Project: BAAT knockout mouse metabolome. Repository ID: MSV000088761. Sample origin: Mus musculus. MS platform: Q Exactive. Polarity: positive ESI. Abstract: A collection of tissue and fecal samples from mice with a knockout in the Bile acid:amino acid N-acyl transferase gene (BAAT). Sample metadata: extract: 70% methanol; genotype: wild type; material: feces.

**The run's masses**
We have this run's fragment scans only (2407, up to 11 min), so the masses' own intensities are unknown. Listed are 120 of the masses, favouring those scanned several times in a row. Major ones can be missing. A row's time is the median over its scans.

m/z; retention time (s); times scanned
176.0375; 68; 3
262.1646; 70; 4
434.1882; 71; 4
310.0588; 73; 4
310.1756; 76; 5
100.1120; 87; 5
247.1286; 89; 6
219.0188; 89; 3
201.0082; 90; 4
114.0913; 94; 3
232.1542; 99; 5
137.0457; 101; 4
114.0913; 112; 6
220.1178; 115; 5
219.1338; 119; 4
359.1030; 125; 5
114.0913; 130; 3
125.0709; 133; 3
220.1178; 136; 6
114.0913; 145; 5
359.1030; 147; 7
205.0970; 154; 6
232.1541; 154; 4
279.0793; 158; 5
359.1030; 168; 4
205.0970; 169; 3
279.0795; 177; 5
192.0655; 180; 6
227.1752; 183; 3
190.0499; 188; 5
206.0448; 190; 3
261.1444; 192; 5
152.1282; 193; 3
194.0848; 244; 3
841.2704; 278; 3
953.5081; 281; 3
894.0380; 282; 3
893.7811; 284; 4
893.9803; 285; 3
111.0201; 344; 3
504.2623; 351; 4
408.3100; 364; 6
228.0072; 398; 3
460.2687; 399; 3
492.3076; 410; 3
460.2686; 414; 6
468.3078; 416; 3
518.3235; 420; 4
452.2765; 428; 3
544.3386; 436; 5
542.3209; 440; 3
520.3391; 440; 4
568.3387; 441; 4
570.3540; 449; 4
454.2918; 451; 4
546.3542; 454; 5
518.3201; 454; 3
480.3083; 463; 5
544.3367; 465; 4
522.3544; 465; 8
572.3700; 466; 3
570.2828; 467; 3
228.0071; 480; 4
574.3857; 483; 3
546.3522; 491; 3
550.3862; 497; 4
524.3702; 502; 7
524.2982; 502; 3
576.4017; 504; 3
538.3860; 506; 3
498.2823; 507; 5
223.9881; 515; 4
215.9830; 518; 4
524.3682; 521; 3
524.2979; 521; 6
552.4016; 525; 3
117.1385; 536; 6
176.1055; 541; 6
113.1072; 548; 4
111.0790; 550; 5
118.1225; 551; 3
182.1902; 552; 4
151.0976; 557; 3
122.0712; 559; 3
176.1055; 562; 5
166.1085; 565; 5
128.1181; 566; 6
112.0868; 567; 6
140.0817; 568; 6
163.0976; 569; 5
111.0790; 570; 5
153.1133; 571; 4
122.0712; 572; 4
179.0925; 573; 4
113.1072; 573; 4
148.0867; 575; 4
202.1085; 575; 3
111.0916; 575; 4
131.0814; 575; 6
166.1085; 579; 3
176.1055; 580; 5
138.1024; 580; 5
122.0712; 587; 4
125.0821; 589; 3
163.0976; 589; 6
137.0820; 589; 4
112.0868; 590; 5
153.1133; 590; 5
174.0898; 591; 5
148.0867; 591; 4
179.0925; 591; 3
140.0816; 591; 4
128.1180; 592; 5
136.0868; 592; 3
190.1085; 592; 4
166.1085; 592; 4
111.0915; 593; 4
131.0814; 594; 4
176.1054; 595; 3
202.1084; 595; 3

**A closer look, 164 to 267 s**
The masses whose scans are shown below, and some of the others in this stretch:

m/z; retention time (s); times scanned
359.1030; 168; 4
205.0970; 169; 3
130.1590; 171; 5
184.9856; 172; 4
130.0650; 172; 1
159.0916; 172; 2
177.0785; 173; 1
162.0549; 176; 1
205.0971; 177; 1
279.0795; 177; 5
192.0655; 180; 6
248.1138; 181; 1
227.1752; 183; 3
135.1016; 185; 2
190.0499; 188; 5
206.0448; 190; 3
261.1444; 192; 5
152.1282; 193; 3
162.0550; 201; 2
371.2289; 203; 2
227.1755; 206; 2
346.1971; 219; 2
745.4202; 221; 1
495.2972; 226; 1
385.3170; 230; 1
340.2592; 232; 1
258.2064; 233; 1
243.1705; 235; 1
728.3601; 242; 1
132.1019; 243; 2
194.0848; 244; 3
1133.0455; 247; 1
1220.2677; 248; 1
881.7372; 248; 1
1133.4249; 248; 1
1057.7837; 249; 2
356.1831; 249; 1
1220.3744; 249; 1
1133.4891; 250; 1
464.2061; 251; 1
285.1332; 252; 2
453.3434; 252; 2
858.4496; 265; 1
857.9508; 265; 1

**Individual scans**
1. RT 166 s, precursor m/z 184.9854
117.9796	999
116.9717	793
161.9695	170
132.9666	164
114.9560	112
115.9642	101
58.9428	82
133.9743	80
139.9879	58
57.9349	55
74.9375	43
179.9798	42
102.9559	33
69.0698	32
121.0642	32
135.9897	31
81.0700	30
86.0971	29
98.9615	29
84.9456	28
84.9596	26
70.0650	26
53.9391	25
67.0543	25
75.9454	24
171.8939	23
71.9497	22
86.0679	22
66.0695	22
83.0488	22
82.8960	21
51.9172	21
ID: Likely inorganic or metal-containing ion.

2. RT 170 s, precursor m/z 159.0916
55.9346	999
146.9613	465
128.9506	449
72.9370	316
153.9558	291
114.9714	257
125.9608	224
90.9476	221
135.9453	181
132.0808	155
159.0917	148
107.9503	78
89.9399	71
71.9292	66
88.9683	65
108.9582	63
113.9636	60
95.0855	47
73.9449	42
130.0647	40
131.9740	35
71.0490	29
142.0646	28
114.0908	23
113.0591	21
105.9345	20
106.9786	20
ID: Likely inorganic or metal-containing ion.

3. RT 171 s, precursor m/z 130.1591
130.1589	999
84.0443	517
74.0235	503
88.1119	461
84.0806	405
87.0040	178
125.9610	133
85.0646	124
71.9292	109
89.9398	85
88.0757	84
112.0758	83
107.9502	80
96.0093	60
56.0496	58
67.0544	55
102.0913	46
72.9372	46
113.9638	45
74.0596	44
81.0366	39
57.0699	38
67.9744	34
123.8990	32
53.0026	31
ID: Ion formula probably C8H20N+.

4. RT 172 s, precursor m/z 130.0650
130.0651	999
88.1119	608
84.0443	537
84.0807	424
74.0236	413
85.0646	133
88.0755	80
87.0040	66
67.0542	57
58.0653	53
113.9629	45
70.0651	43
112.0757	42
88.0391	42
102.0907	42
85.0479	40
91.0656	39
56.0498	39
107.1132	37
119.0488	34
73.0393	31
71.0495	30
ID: Ion formula probably C9H8N+. This spectrum alone may not be enough to confirm it.

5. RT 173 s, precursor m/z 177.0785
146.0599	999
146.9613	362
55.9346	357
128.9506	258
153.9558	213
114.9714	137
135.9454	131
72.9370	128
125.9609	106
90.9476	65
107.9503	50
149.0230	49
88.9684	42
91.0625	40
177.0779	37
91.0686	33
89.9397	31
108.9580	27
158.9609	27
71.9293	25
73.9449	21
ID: Ion formula probably C8H14KN2+. Another ion of the same compound would help confirm this. Some main peaks are unassigned, so the spectrum may be mixed.

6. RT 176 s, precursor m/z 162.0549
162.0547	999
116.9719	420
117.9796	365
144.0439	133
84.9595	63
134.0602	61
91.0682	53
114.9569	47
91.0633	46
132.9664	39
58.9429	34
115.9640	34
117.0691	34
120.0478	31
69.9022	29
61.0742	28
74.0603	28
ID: The ion is C9H8NO2+. This scan alone may not settle the call.

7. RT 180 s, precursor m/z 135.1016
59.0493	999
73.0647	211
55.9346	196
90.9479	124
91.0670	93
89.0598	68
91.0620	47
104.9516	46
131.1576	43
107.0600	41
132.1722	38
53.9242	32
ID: Likely formula C6H14O3 ([M+H]+, ion C6H15O3+). This scan alone may not settle the call.
Peak formulas, by exact mass:
59.0493 C3H7O+ (loss of C3H8O2)
73.0647 C4H9O+ (loss of C2H6O2)
89.0598 C4H9O2+ (loss of C2H6O)

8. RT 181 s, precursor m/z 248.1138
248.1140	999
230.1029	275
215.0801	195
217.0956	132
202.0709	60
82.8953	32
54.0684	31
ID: Likely formula C11H13N5O2 ([M+H]+, ion C11H14N5O2+).
Chance of each structure for C11H13N5O2 [M+H]+:
CC(CO)c1cn2c3nc[nH]c3c(=O)n(C)c2n1 (in silico): 17%
not listed: 83%
Peak formulas, by exact mass:
215.0801 C10H9N5O+•
217.0956 C10H11N5O+•
230.1029 C11H12N5O+ (loss of H2O)
248.1140 precursor

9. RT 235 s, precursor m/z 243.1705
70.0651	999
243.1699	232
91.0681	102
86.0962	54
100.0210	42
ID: Likely formula C12H22N2O3 ([M+H]+, ion C12H23N2O3+). Likely class: Carboxylic acids and derivatives. This scan alone may not settle the call.
Peak formulas, by exact mass:
70.0651 C4H8N+
86.0962 C5H12N+
243.1699 precursor

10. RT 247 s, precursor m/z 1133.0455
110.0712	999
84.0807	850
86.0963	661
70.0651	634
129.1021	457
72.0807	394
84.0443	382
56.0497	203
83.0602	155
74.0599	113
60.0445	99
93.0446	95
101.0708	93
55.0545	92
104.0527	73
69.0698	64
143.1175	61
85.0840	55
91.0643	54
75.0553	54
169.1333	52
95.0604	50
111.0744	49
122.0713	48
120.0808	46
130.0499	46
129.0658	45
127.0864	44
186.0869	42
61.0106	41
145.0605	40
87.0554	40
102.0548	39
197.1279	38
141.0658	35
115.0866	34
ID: Low-mass fragments fit 169.1333 C9H17N2O+, 143.1175 C7H15N2O+, 129.1021 C6H13N2O+, 110.0712 C5H8N3+, 101.0708 C4H9N2O+, 93.0446 C5H5N2+, 86.0963 C5H12N+, 84.0807 C5H10N+, 84.0443 C4H6NO+, 83.0602 C4H7N2+, 75.0553 C2H7N2O+, 74.0599 C3H8NO+, 72.0807 C4H10N+, 70.0651 C4H8N+, 69.0698 C5H9+, 60.0445 C2H6NO+, 56.0497 C3H6N+, 55.0545 C4H7+.

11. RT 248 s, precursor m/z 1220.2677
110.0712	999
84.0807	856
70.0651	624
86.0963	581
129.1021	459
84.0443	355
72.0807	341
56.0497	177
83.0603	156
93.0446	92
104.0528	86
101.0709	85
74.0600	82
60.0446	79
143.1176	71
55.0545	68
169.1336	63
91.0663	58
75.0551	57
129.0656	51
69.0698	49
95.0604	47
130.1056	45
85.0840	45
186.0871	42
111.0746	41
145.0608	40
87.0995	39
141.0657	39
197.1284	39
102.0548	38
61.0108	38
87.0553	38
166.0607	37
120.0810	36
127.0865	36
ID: Low-mass fragments fit 169.1336 C9H17N2O+, 143.1176 C7H15N2O+, 129.1021 C6H13N2O+, 129.0656 C5H9N2O2+, 110.0712 C5H8N3+, 101.0709 C4H9N2O+, 93.0446 C5H5N2+, 86.0963 C5H12N+, 84.0807 C5H10N+, 84.0443 C4H6NO+, 83.0603 C4H7N2+, 75.0551 C2H7N2O+, 74.0600 C3H8NO+, 72.0807 C4H10N+, 70.0651 C4H8N+, 60.0446 C2H6NO+, 56.0497 C3H6N+, 55.0545 C4H7+.

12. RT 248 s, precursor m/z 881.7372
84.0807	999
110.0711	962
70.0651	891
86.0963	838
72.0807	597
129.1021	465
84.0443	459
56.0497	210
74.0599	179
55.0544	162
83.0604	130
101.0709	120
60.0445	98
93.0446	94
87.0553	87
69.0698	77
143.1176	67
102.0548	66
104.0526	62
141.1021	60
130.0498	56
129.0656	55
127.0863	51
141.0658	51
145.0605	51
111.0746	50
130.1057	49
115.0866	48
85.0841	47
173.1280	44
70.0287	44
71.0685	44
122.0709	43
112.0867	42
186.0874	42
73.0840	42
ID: Low-mass fragments fit 145.0605 C5H9N2O3+, 143.1176 C7H15N2O+, 141.1021 C7H13N2O+, 141.0658 C6H9N2O2+, 130.0498 C5H8NO3+, 129.1021 C6H13N2O+, 129.0656 C5H9N2O2+, 127.0863 C6H11N2O+, 110.0711 C5H8N3+, 102.0548 C4H8NO2+, 101.0709 C4H9N2O+, 93.0446 C5H5N2+, 87.0553 C3H7N2O+, 86.0963 C5H12N+, 84.0807 C5H10N+, 84.0443 C4H6NO+, 83.0604 C4H7N2+, 74.0599 C3H8NO+, 72.0807 C4H10N+, 70.0651 C4H8N+, 69.0698 C5H9+, 60.0445 C2H6NO+, 56.0497 C3H6N+, 55.0544 C4H7+.

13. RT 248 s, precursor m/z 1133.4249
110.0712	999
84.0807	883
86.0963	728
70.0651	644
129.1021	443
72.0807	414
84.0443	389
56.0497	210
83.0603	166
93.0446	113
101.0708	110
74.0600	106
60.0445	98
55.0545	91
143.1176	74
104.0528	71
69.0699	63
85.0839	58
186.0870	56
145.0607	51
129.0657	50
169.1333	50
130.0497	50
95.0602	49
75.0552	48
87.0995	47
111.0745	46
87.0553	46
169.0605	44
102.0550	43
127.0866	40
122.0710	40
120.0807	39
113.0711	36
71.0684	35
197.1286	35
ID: Low-mass fragments fit 169.1333 C9H17N2O+, 145.0607 C5H9N2O3+, 143.1176 C7H15N2O+, 129.1021 C6H13N2O+, 129.0657 C5H9N2O2+, 110.0712 C5H8N3+, 101.0708 C4H9N2O+, 93.0446 C5H5N2+, 86.0963 C5H12N+, 84.0807 C5H10N+, 84.0443 C4H6NO+, 83.0603 C4H7N2+, 74.0600 C3H8NO+, 72.0807 C4H10N+, 70.0651 C4H8N+, 69.0699 C5H9+, 60.0445 C2H6NO+, 56.0497 C3H6N+, 55.0545 C4H7+.

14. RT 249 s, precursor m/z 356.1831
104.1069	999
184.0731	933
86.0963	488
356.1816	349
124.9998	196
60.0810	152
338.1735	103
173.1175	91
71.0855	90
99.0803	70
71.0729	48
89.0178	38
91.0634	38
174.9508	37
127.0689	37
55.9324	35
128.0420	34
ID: Probably LPC 6:0, C14H30NO7P, as [M+H]+.
Peak formulas, by exact mass:
60.0810 C3H10N+
71.0855 C5H11+
86.0963 C5H12N+
99.0803 C6H11O+
104.1069 C5H14NO+
124.9998 C2H6O4P+
173.1175 C9H17O3+
184.0731 C5H15NO4P+
338.1735 C14H29NO6P+ (loss of H2O)
356.1816 precursor

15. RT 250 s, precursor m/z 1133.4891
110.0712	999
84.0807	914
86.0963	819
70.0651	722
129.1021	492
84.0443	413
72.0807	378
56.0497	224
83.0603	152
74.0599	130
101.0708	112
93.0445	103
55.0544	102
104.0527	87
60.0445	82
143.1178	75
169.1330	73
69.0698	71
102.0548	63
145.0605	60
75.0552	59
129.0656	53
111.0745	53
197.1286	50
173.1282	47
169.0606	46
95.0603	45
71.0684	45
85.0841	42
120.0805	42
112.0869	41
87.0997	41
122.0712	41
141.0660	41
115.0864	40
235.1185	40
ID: Low-mass fragments fit 145.0605 C5H9N2O3+, 143.1178 C7H15N2O+, 129.1021 C6H13N2O+, 129.0656 C5H9N2O2+, 110.0712 C5H8N3+, 102.0548 C4H8NO2+, 101.0708 C4H9N2O+, 93.0445 C5H5N2+, 86.0963 C5H12N+, 84.0807 C5H10N+, 84.0443 C4H6NO+, 83.0603 C4H7N2+, 75.0552 C2H7N2O+, 74.0599 C3H8NO+, 72.0807 C4H10N+, 70.0651 C4H8N+, 69.0698 C5H9+, 60.0445 C2H6NO+, 56.0497 C3H6N+, 55.0544 C4H7+.

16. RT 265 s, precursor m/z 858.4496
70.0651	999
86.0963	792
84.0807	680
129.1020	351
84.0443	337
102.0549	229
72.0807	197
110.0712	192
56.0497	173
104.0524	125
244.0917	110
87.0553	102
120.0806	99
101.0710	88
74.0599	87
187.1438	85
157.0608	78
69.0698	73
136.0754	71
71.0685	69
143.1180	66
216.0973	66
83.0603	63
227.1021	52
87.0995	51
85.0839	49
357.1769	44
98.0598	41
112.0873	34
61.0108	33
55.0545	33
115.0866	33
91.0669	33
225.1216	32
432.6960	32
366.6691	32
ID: Low-mass fragments fit 157.0608 C6H9N2O3+, 143.1180 C7H15N2O+, 136.0754 C8H10NO+, 129.1020 C6H13N2O+, 120.0806 C8H10N+, 110.0712 C5H8N3+, 102.0549 C4H8NO2+, 101.0710 C4H9N2O+, 87.0553 C3H7N2O+, 86.0963 C5H12N+, 84.0807 C5H10N+, 84.0443 C4H6NO+, 83.0603 C4H7N2+, 74.0599 C3H8NO+, 72.0807 C4H10N+, 70.0651 C4H8N+, 69.0698 C5H9+, 56.0497 C3H6N+.

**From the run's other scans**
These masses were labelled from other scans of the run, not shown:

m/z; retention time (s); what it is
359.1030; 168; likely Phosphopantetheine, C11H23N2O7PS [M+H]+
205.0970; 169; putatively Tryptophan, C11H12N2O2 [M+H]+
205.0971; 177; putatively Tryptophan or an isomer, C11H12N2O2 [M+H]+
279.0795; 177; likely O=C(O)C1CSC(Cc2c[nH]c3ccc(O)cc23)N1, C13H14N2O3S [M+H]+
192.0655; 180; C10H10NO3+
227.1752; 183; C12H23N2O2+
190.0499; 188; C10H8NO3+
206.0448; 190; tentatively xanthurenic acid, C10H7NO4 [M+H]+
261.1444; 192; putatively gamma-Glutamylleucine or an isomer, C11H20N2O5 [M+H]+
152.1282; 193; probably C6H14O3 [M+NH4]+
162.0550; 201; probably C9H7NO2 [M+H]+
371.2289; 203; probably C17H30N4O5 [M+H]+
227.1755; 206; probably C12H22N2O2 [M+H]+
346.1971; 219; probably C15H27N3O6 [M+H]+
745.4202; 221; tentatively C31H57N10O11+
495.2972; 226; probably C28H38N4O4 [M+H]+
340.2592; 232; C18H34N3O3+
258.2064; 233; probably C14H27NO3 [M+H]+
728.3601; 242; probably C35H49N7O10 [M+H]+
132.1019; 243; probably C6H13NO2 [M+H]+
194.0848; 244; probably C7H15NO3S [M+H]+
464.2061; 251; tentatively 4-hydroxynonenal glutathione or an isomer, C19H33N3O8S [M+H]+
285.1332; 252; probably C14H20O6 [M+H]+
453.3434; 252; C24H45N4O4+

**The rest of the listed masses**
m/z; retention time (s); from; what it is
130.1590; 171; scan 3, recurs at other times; tentatively C8H20N+ (perhaps background, or a peak's tail)
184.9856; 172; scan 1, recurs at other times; probably an inorganic or metal-containing ion (perhaps background, or a peak's tail)
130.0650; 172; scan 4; tentatively C9H8N+
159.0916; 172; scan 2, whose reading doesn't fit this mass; no label
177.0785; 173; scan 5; tentatively C8H14KN2+ (the spectrum may be mixed)
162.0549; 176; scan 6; probably C9H8NO2+
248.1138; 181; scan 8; probably C11H13N5O2 [M+H]+
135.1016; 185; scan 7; probably C6H14O3 [M+H]+
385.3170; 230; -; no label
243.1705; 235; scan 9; probably C12H22N2O3 [M+H]+
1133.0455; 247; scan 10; no label
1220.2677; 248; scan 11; no label
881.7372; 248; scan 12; no label
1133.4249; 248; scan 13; no label
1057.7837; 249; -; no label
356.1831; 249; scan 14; likely LPC 6:0, C14H30NO7P [M+H]+
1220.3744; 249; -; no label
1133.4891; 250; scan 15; no label
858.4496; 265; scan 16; no label
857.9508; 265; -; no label